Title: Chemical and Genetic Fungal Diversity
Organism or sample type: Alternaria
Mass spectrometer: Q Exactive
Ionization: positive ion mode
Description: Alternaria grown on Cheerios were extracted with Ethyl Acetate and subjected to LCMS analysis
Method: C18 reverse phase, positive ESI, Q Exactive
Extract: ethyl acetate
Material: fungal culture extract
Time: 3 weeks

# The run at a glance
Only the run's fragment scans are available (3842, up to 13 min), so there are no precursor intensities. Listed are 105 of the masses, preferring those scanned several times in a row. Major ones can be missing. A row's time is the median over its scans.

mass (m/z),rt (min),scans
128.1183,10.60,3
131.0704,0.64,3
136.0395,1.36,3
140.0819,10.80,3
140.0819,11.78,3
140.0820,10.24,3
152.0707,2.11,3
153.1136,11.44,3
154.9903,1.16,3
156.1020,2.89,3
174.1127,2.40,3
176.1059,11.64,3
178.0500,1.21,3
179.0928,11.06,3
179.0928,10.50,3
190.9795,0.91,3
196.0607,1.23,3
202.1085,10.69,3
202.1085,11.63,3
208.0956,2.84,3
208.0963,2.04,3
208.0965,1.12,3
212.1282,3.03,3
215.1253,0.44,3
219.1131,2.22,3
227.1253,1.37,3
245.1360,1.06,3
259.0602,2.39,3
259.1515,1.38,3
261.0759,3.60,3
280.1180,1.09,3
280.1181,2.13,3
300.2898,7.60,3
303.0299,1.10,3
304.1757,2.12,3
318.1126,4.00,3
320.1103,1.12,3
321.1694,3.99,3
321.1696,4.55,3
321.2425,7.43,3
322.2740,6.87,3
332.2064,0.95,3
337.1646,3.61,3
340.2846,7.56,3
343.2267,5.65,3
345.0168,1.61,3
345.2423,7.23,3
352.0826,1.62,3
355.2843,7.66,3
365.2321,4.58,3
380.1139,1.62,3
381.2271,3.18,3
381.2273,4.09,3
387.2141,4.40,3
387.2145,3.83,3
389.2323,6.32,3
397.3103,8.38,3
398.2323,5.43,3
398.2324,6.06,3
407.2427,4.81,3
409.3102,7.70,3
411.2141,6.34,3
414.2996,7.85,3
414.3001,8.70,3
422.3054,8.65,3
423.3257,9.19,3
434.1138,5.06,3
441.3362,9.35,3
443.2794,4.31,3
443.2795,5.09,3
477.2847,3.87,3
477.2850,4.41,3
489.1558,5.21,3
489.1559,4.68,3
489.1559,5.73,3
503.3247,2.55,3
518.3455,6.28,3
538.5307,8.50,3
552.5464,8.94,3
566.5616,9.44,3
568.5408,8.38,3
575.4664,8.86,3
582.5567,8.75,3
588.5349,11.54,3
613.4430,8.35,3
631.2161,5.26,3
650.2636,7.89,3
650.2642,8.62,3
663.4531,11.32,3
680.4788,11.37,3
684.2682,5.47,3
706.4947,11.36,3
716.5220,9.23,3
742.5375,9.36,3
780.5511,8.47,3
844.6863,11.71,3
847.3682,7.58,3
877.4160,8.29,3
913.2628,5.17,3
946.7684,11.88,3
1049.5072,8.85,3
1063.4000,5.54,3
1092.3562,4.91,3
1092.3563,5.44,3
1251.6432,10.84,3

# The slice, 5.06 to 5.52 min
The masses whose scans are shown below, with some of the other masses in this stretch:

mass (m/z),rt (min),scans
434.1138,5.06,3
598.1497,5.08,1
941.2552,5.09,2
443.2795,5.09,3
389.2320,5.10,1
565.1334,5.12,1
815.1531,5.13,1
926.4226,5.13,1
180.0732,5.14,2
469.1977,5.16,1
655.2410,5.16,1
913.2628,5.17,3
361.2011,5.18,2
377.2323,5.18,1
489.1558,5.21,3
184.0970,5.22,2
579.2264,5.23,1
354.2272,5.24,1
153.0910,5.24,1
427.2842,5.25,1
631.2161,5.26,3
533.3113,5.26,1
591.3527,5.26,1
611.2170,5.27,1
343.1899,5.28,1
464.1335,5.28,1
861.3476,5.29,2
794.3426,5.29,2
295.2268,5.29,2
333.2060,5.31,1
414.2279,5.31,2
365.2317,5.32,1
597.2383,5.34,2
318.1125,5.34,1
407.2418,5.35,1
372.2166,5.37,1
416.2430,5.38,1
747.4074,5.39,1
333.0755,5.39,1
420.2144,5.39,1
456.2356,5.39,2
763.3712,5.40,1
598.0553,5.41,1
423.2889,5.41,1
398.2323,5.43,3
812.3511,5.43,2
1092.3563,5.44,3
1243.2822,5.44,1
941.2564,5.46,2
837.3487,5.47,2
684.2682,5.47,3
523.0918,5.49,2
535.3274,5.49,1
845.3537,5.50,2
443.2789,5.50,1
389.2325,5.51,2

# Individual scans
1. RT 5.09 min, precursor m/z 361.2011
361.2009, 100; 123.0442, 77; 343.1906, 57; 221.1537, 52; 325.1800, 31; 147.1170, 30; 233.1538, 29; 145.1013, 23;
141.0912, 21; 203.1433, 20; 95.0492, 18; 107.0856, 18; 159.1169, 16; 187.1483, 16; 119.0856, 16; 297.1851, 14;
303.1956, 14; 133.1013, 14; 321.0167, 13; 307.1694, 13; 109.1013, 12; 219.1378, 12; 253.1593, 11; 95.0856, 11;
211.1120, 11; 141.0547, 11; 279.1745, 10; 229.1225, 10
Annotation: The ion is C21H29O5+. (p = 1.00). Class: Prenol lipids.
Peaks: 361.2009 C21H29O5+ (precursor); 343.1906 C21H27O4+; 325.1800 C21H25O3+; 307.1694 C21H23O2+; 303.1956 C19H27O3+; 297.1851 C20H25O2+; 279.1745 C20H23O+; 253.1593 C18H21O+; 233.1538 C15H21O2+; 229.1225 C15H17O2+; 221.1537 C14H21O2+; 219.1378 C14H19O2+; 211.1120 C15H15O+; 203.1433 C14H19O+; 187.1483 C14H19+; 159.1169 C12H15+; 147.1170 C11H15+; 145.1013 C11H13+; 141.0912 C8H13O2+; 141.0547 C7H9O3+; 133.1013 C10H13+; 123.0442 C7H7O2+; 119.0856 C9H11+; 109.1013 C8H13+; 107.0856 C8H11+; 95.0856 C7H11+; 95.0492 C6H7O+

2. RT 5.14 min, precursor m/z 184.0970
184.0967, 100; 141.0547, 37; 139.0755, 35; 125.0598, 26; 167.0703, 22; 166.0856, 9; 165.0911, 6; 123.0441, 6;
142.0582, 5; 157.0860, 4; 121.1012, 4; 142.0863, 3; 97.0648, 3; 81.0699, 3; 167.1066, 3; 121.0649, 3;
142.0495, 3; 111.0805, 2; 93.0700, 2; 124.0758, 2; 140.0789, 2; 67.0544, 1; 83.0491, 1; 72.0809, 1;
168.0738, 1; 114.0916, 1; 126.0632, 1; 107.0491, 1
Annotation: C9H14NO3+; most likely C9H13NO3 as [M+H]+. No structure assigned. (p = 0.91).
Structure candidates for C9H13NO3 [M+H]+, most likely first: 3-Aipta, CC(=O)C1=C(O)C(C(C)C)NC1=O: 19%; other: 81%
Peaks: 184.0967 C9H14NO3+ (precursor); 167.0703 C9H11O3+; 166.0856 C9H12NO2+; 157.0860 C8H13O3+; 142.0863 C7H12NO2+; 142.0495 C6H8NO3+; 141.0547 C7H9O3+; 139.0755 C8H11O2+; 125.0598 C7H9O2+; 124.0758 C7H10NO+; 123.0441 C7H7O2+; 121.0649 C8H9O+; 111.0805 C7H11O+; 97.0648 C6H9O+; 93.0700 C7H9+; 81.0699 C6H9+

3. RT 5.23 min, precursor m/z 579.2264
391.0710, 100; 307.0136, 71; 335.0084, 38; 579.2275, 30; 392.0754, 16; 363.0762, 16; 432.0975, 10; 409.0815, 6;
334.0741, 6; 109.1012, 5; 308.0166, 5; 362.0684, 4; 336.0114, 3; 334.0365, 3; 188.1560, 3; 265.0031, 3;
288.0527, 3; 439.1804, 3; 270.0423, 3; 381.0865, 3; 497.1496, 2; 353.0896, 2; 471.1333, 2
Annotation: Formula only (level 4): ion C28H29F2N8O4+; adduct uncertain.
Peaks: 579.2275 C28H29F2N8O4+ (precursor); 432.0975 C21H13FN6O4+•; 409.0815 C17H10FN8O4+; 109.1012 C8H13+

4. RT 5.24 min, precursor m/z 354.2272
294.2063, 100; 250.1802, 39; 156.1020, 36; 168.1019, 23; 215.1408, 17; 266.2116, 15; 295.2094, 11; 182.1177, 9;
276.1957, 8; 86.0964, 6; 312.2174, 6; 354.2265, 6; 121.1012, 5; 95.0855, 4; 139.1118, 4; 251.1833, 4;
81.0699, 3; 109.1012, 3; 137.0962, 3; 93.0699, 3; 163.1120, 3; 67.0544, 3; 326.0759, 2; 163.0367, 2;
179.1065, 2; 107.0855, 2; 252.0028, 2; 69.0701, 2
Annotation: C19H32NO5+; most likely C19H31NO5 as [M+H]+. No structure assigned. (p = 0.94).
Peaks: 354.2265 C19H32NO5+ (precursor); 312.2174 C17H30NO4+; 294.2063 C17H28NO3+; 276.1957 C17H26NO2+; 266.2116 C16H28NO2+; 250.1802 C15H24NO2+; 182.1177 C10H16NO2+; 168.1019 C9H14NO2+; 156.1020 C8H14NO2+; 121.1012 C9H13+; 95.0855 C7H11+; 86.0964 C5H12N+

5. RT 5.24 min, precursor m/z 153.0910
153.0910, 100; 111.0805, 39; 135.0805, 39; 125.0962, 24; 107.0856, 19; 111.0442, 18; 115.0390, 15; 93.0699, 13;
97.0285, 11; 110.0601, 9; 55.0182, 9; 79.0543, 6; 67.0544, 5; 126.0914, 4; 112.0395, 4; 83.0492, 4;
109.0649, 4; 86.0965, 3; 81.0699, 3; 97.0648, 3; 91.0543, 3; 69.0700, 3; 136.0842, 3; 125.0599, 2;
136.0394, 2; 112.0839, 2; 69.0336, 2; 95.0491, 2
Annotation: The ion is C9H13O2+. (p = 1.00).
Peaks: 153.0910 C9H13O2+ (precursor); 135.0805 C9H11O+; 125.0962 C8H13O+; 125.0599 C7H9O2+; 111.0805 C7H11O+; 111.0442 C6H7O2+; 109.0649 C7H9O+; 107.0856 C8H11+; 97.0648 C6H9O+; 97.0285 C5H5O2+; 93.0699 C7H9+; 91.0543 C7H7+; 83.0492 C5H7O+; 81.0699 C6H9+; 79.0543 C6H7+; 69.0700 C5H9+; 69.0336 C4H5O+; 67.0544 C5H7+; 55.0182 C3H3O+

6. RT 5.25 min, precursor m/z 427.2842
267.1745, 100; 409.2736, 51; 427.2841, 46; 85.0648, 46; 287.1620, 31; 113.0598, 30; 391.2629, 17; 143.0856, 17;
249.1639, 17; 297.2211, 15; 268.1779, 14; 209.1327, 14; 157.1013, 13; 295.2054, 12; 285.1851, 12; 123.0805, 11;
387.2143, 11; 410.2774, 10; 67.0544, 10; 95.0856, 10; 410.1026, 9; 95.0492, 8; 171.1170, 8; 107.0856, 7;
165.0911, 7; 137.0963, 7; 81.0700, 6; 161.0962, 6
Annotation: The ion is C27H39O4+. (p = 0.99). Class: Steroids and steroid derivatives.
Peaks: 427.2841 C27H39O4+ (precursor); 409.2736 C27H37O3+; 391.2629 C27H35O2+; 297.2211 C21H29O+; 295.2054 C21H27O+; 285.1851 C19H25O2+; 267.1745 C19H23O+; 249.1639 C19H21+; 209.1327 C16H17+; 171.1170 C13H15+; 165.0911 C10H13O2+; 161.0962 C11H13O+; 157.1013 C12H13+; 143.0856 C11H11+; 137.0963 C9H13O+; 123.0805 C8H11O+; 113.0598 C6H9O2+; 107.0856 C8H11+; 95.0856 C7H11+; 95.0492 C6H7O+; 85.0648 C5H9O+; 81.0700 C6H9+; 67.0544 C5H7+

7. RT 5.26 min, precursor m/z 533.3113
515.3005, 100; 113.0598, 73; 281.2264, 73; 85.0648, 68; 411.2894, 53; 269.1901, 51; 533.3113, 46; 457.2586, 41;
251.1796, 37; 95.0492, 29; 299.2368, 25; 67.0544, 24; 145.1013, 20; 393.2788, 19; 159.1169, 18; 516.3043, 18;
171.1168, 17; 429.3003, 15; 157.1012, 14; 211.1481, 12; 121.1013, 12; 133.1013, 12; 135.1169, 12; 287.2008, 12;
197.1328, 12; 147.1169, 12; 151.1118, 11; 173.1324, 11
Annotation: The ion is C30H45O8+. (p = 0.99).
Peaks: 533.3113 C30H45O8+ (precursor); 515.3005 C30H43O7+; 457.2586 C27H37O6+; 429.3003 C27H41O4+; 411.2894 C27H39O3+; 393.2788 C27H37O2+; 299.2368 C21H31O+; 287.2008 C19H27O2+; 281.2264 C21H29+; 269.1901 C19H25O+; 251.1796 C19H23+; 211.1481 C16H19+; 197.1328 C15H17+; 173.1324 C13H17+; 171.1168 C13H15+; 159.1169 C12H15+; 157.1012 C12H13+; 151.1118 C10H15O+; 147.1169 C11H15+; 145.1013 C11H13+; 135.1169 C10H15+; 133.1013 C10H13+; 121.1013 C9H13+; 113.0598 C6H9O2+; 95.0492 C6H7O+; 85.0648 C5H9O+; 67.0544 C5H7+

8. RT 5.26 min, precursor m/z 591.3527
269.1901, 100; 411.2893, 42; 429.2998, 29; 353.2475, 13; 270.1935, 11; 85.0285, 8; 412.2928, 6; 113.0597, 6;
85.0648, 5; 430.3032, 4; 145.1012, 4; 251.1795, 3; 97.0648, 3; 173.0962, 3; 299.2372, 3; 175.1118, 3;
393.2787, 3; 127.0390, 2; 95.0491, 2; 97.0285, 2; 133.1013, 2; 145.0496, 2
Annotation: C33H51O9+; most likely C33H50O9 as [M+H]+. No structure assigned. (p = 0.98). Class: Steroids and steroid derivatives.
Peaks: 429.2998 C27H41O4+; 411.2893 C27H39O3+; 353.2475 C24H33O2+; 269.1901 C19H25O+; 113.0597 C6H9O2+; 85.0648 C5H9O+; 85.0285 C4H5O2+

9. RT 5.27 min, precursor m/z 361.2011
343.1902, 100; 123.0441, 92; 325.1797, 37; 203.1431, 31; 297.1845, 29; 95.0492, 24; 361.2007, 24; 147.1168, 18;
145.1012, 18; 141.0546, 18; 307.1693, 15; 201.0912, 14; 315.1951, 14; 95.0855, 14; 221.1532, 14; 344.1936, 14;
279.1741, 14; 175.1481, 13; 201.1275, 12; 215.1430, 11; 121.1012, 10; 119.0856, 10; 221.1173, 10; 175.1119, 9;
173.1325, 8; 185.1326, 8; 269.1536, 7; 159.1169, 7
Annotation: The ion is C21H29O5+. (p = 1.00). Class: Prenol lipids.
Peaks: 361.2007 C21H29O5+ (precursor); 343.1902 C21H27O4+; 325.1797 C21H25O3+; 315.1951 C20H27O3+; 307.1693 C21H23O2+; 297.1845 C20H25O2+; 279.1741 C20H23O+; 269.1536 C18H21O2+; 221.1532 C14H21O2+; 221.1173 C13H17O3+; 215.1430 C15H19O+; 203.1431 C14H19O+; 201.1275 C14H17O+; 201.0912 C13H13O2+; 185.1326 C14H17+; 175.1481 C13H19+; 175.1119 C12H15O+; 173.1325 C13H17+; 159.1169 C12H15+; 147.1168 C11H15+; 145.1012 C11H13+; 141.0546 C7H9O3+; 123.0441 C7H7O2+; 121.1012 C9H13+; 119.0856 C9H11+; 95.0855 C7H11+; 95.0492 C6H7O+

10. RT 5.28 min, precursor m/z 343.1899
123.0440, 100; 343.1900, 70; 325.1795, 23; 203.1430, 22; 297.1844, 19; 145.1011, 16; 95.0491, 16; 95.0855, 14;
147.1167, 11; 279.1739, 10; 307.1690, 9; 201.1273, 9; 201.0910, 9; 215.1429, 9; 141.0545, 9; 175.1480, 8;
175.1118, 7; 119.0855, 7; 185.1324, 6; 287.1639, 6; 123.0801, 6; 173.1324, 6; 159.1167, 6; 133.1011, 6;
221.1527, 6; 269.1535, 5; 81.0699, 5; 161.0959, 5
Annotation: The ion is C21H27O4+. (p = 1.00). Class: Prenol lipids.
Peaks: 343.1900 C21H27O4+ (precursor); 325.1795 C21H25O3+; 307.1690 C21H23O2+; 297.1844 C20H25O2+; 287.1639 C18H23O3+; 279.1739 C20H23O+; 269.1535 C18H21O2+; 215.1429 C15H19O+; 203.1430 C14H19O+; 201.1273 C14H17O+; 201.0910 C13H13O2+; 185.1324 C14H17+; 175.1480 C13H19+; 175.1118 C12H15O+; 173.1324 C13H17+; 161.0959 C11H13O+; 159.1167 C12H15+; 147.1167 C11H15+; 145.1011 C11H13+; 141.0545 C7H9O3+; 133.1011 C10H13+; 123.0801 C8H11O+; 123.0440 C7H7O2+; 119.0855 C9H11+; 95.0855 C7H11+; 95.0491 C6H7O+; 81.0699 C6H9+

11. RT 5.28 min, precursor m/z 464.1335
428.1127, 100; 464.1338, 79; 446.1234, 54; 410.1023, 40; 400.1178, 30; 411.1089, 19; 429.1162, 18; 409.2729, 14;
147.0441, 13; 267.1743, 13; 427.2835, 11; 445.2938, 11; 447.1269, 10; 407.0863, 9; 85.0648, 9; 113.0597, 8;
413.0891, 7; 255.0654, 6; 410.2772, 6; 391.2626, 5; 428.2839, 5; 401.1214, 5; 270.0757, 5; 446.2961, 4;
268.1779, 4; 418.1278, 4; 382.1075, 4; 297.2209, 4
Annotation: C25H22NO8+; most likely C25H21NO8 as [M+H]+. No structure assigned. (p = 0.98).
Peaks: 464.1338 C25H22NO8+ (precursor); 446.1234 C25H20NO7+; 428.1127 C25H18NO6+; 411.1089 C22H19O8+; 410.1023 C25H16NO5+; 400.1178 C24H18NO5+; 270.0757 C15H12NO4+; 255.0654 C15H11O4+; 147.0441 C9H7O2+; 113.0597 C6H9O2+; 85.0648 C5H9O+

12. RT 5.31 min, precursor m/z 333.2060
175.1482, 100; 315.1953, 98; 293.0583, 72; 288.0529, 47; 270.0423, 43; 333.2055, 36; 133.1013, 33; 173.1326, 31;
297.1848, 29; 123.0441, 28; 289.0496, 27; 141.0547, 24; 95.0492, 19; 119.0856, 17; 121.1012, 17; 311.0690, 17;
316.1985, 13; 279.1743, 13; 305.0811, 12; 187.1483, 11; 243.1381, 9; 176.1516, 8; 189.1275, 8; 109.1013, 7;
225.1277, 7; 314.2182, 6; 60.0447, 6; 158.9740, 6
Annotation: C20H29O4+; most likely C20H28O4 as [M+H]+. No structure assigned. (p = 0.98).
Structure candidates for C20H28O4 [M+H]+, most likely first: Marrubiin, CC1CC2OC(=O)C3(C)CCCC(C)(C23)C1(O)CCc1ccoc1: 23%; CC1=CCCC2C1(C)C(O)CC(C)C21CC(c2ccoc2)OC1O: 3%; other: 74%
Peaks: 333.2055 C20H29O4+ (precursor); 315.1953 C20H27O3+; 297.1848 C20H25O2+; 279.1743 C20H23O+; 243.1381 C16H19O2+; 189.1275 C13H17O+; 187.1483 C14H19+; 175.1482 C13H19+; 173.1326 C13H17+; 141.0547 C7H9O3+; 133.1013 C10H13+; 123.0441 C7H7O2+; 121.1012 C9H13+; 119.0856 C9H11+; 109.1013 C8H13+; 95.0492 C6H7O+

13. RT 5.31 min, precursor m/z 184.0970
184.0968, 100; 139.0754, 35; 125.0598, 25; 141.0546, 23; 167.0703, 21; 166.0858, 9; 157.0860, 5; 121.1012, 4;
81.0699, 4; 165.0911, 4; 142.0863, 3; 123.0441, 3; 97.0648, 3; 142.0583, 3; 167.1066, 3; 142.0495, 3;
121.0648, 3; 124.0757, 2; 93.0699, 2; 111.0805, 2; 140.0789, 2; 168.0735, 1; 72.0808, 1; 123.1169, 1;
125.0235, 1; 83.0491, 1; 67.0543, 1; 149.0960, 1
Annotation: C9H14NO3+; most likely C9H13NO3 as [M+H]+. No structure assigned. (p = 0.92).
Structure candidates for C9H13NO3 [M+H]+, most likely first: 3-Aipta, CC(=O)C1=C(O)C(C(C)C)NC1=O: 20%; other: 80%
Peaks: 184.0968 C9H14NO3+ (precursor); 167.0703 C9H11O3+; 166.0858 C9H12NO2+; 157.0860 C8H13O3+; 142.0863 C7H12NO2+; 142.0495 C6H8NO3+; 141.0546 C7H9O3+; 139.0754 C8H11O2+; 125.0598 C7H9O2+; 124.0757 C7H10NO+; 123.0441 C7H7O2+; 121.0648 C8H9O+; 111.0805 C7H11O+; 97.0648 C6H9O+; 93.0699 C7H9+; 81.0699 C6H9+

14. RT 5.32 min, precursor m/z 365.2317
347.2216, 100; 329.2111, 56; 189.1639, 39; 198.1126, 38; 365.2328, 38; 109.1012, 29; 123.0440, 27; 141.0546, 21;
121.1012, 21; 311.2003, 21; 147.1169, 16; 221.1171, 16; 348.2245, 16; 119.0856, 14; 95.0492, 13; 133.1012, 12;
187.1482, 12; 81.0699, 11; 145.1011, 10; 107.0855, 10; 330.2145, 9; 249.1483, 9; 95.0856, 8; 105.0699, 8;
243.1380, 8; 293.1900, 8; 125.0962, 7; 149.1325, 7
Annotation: The ion is C21H33O5+. (p = 1.00).
Peaks: 365.2328 C21H33O5+ (precursor); 347.2216 C21H31O4+; 329.2111 C21H29O3+; 311.2003 C21H27O2+; 293.1900 C21H25O+; 249.1483 C15H21O3+; 221.1171 C13H17O3+; 189.1639 C14H21+; 187.1482 C14H19+; 149.1325 C11H17+; 147.1169 C11H15+; 145.1011 C11H13+; 141.0546 C7H9O3+; 133.1012 C10H13+; 125.0962 C8H13O+; 123.0440 C7H7O2+; 121.1012 C9H13+; 119.0856 C9H11+; 109.1012 C8H13+; 107.0855 C8H11+; 105.0699 C8H9+; 95.0856 C7H11+; 95.0492 C6H7O+; 81.0699 C6H9+

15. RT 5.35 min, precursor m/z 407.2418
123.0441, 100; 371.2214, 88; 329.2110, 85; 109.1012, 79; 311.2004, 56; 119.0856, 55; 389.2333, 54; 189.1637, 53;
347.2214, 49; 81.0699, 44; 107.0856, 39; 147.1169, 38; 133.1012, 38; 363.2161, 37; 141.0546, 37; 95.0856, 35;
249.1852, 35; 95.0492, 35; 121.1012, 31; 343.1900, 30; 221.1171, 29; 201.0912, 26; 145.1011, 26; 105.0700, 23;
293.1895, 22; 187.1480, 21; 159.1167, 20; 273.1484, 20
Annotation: C23H35O6+; most likely C23H34O6 as [M+H]+. No structure assigned. (p = 0.99).
Peaks: 389.2333 C23H33O5+; 371.2214 C23H31O4+; 363.2161 C21H31O5+; 347.2214 C21H31O4+; 343.1900 C21H27O4+; 329.2110 C21H29O3+; 311.2004 C21H27O2+; 293.1895 C21H25O+; 273.1484 C17H21O3+; 249.1852 C16H25O2+; 221.1171 C13H17O3+; 201.0912 C13H13O2+; 189.1637 C14H21+; 187.1480 C14H19+; 159.1167 C12H15+; 147.1169 C11H15+; 145.1011 C11H13+; 141.0546 C7H9O3+; 133.1012 C10H13+; 123.0441 C7H7O2+; 121.1012 C9H13+; 119.0856 C9H11+; 109.1012 C8H13+; 107.0856 C8H11+; 105.0700 C8H9+; 95.0856 C7H11+; 95.0492 C6H7O+; 81.0699 C6H9+

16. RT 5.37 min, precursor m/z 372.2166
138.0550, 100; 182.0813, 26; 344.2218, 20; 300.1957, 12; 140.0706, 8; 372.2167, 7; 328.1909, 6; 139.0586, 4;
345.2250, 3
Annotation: The ion is C22H30NO4+. (p = 0.95).
Peaks: 372.2167 C22H30NO4+ (precursor); 344.2218 C21H30NO3+; 328.1909 C20H26NO3+; 300.1957 C19H26NO2+; 182.0813 C9H12NO3+; 140.0706 C7H10NO2+; 138.0550 C7H8NO2+

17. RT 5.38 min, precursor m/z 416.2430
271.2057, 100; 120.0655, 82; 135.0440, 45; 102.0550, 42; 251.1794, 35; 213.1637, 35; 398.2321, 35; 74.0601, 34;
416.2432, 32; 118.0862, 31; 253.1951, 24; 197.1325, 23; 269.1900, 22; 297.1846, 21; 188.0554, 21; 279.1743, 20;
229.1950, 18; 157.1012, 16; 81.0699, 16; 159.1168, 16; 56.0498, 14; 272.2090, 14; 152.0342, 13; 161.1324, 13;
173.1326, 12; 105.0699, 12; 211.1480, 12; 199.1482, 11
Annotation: The ion is C24H34NO5+. (p = 0.99).
Peaks: 416.2432 C24H34NO5+ (precursor); 398.2321 C24H32NO4+; 297.1846 C20H25O2+; 279.1743 C20H23O+; 271.2057 C19H27O+; 269.1900 C19H25O+; 253.1951 C19H25+; 251.1794 C19H23+; 229.1950 C17H25+; 213.1637 C16H21+; 211.1480 C16H19+; 199.1482 C15H19+; 197.1325 C15H17+; 188.0554 C7H10NO5+; 173.1326 C13H17+; 161.1324 C12H17+; 159.1168 C12H15+; 157.1012 C12H13+; 152.0342 C7H6NO3+; 135.0440 C8H7O2+; 120.0655 C4H10NO3+; 118.0862 C5H12NO2+; 105.0699 C8H9+; 102.0550 C4H8NO2+; 81.0699 C6H9+; 74.0601 C3H8NO+; 56.0498 C3H6N+

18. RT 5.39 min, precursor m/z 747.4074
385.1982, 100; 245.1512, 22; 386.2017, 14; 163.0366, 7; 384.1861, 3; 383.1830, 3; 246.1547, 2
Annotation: The ion is C42H60NaO10+. (p = 0.97). Class: Naphthopyrans.
Peaks: 385.1982 C21H30NaO5+; 245.1512 C14H22NaO2+; 163.0366 C7H8NaO3+

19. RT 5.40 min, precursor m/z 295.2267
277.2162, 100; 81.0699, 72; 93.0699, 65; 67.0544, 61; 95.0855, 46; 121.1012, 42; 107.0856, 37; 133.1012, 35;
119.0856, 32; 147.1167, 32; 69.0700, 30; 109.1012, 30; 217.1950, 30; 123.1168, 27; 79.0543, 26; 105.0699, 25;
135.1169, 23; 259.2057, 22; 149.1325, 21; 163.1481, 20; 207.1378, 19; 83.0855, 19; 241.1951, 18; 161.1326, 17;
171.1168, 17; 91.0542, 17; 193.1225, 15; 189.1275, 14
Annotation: The ion is C18H31O3+. (p = 1.00).
Peaks: 277.2162 C18H29O2+; 259.2057 C18H27O+; 241.1951 C18H25+; 217.1950 C16H25+; 207.1378 C13H19O2+; 193.1225 C12H17O2+; 163.1481 C12H19+; 161.1326 C12H17+; 149.1325 C11H17+; 147.1167 C11H15+; 135.1169 C10H15+; 133.1012 C10H13+; 123.1168 C9H15+; 121.1012 C9H13+; 119.0856 C9H11+; 109.1012 C8H13+; 107.0856 C8H11+; 105.0699 C8H9+; 95.0855 C7H11+; 93.0699 C7H9+; 91.0542 C7H7+; 83.0855 C6H11+; 81.0699 C6H9+; 79.0543 C6H7+; 69.0700 C5H9+; 67.0544 C5H7+

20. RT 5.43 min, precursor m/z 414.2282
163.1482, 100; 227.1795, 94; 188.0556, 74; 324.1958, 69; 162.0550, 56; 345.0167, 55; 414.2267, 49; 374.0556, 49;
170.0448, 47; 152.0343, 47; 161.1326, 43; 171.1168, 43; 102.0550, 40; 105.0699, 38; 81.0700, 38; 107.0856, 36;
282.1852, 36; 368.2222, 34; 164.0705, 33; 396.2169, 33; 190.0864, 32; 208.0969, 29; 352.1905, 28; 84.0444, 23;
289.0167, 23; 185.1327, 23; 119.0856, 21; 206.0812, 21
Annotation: The ion is C24H32NO5+. (p = 0.97).
Peaks: 414.2267 C24H32NO5+ (precursor); 396.2169 C24H30NO4+; 368.2222 C23H30NO3+; 352.1905 C22H26NO3+; 324.1958 C21H26NO2+; 282.1852 C19H24NO+; 227.1795 C17H23+; 208.0969 C11H14NO3+; 206.0812 C11H12NO3+; 190.0864 C11H12NO2+; 188.0556 C7H10NO5+; 185.1327 C14H17+; 171.1168 C13H15+; 170.0448 C7H8NO4+; 164.0705 C9H10NO2+; 163.1482 C12H19+; 162.0550 C9H8NO2+; 161.1326 C12H17+; 152.0343 C7H6NO3+; 119.0856 C9H11+; 107.0856 C8H11+; 105.0699 C8H9+; 102.0550 C4H8NO2+; 84.0444 C4H6NO+; 81.0700 C6H9+

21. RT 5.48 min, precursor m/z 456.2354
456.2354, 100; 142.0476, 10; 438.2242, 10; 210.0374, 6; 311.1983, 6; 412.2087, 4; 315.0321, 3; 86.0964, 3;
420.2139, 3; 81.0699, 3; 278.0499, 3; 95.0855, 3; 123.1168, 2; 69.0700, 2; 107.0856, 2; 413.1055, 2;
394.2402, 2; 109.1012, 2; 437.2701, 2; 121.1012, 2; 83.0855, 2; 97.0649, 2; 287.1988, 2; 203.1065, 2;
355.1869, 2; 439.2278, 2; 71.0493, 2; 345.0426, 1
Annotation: C24H35NNaO6+; most likely C24H35NO6 as [M+Na]+. No structure assigned. (p = 0.92).
Peaks: 456.2354 C24H35NNaO6+ (precursor); 438.2242 C24H33NNaO5+; 412.2087 C22H31NNaO5+; 355.1869 C20H28NaO4+; 311.1983 C19H28NaO2+; 287.1988 C17H28NaO2+; 210.0374 C7H9NNaO5+; 203.1065 C13H15O2+; 142.0476 C4H9NNaO3+; 123.1168 C9H15+; 121.1012 C9H13+; 109.1012 C8H13+; 107.0856 C8H11+; 97.0649 C6H9O+; 95.0855 C7H11+; 86.0964 C5H12N+; 83.0855 C6H11+; 81.0699 C6H9+; 71.0493 C4H7O+; 69.0700 C5H9+

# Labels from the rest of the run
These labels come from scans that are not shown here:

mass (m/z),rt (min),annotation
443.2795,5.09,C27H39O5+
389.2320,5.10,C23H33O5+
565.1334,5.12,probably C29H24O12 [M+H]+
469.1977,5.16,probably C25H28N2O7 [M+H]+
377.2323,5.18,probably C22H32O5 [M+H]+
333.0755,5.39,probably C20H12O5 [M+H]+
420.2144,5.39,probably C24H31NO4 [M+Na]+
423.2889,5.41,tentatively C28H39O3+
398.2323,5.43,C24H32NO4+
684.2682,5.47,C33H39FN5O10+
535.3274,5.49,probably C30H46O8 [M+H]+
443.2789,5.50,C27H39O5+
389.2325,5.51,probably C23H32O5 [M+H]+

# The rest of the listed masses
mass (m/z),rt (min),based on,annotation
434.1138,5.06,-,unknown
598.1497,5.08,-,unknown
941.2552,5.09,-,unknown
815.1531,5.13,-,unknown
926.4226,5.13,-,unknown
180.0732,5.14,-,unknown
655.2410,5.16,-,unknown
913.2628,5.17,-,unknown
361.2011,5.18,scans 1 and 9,C21H29O5+
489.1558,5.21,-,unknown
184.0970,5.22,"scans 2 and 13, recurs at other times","probably C9H13NO3 [M+H]+ (perhaps background, or a peak's tail)"
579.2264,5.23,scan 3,C28H29F2N8O4+
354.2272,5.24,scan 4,probably C19H31NO5 [M+H]+
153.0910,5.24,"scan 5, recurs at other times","C9H13O2+ (perhaps background, or a peak's tail)"
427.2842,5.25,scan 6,C27H39O4+
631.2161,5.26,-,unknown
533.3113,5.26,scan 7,C30H45O8+
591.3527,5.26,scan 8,probably C33H50O9 [M+H]+
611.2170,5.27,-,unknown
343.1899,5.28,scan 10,C21H27O4+
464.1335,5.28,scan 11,probably C25H21NO8 [M+H]+
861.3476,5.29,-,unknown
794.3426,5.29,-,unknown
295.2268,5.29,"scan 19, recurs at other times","C18H31O3+ (perhaps background, or a peak's tail)"
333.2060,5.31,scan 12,probably C20H28O4 [M+H]+
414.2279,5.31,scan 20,C24H32NO5+
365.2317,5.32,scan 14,C21H33O5+
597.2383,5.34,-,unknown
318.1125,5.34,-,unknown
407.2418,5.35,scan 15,probably C23H34O6 [M+H]+
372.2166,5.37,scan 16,C22H30NO4+
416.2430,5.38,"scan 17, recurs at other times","C24H34NO5+ (perhaps background, or a peak's tail)"
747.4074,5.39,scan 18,C42H60NaO10+
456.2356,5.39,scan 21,probably C24H35NO6 [M+Na]+
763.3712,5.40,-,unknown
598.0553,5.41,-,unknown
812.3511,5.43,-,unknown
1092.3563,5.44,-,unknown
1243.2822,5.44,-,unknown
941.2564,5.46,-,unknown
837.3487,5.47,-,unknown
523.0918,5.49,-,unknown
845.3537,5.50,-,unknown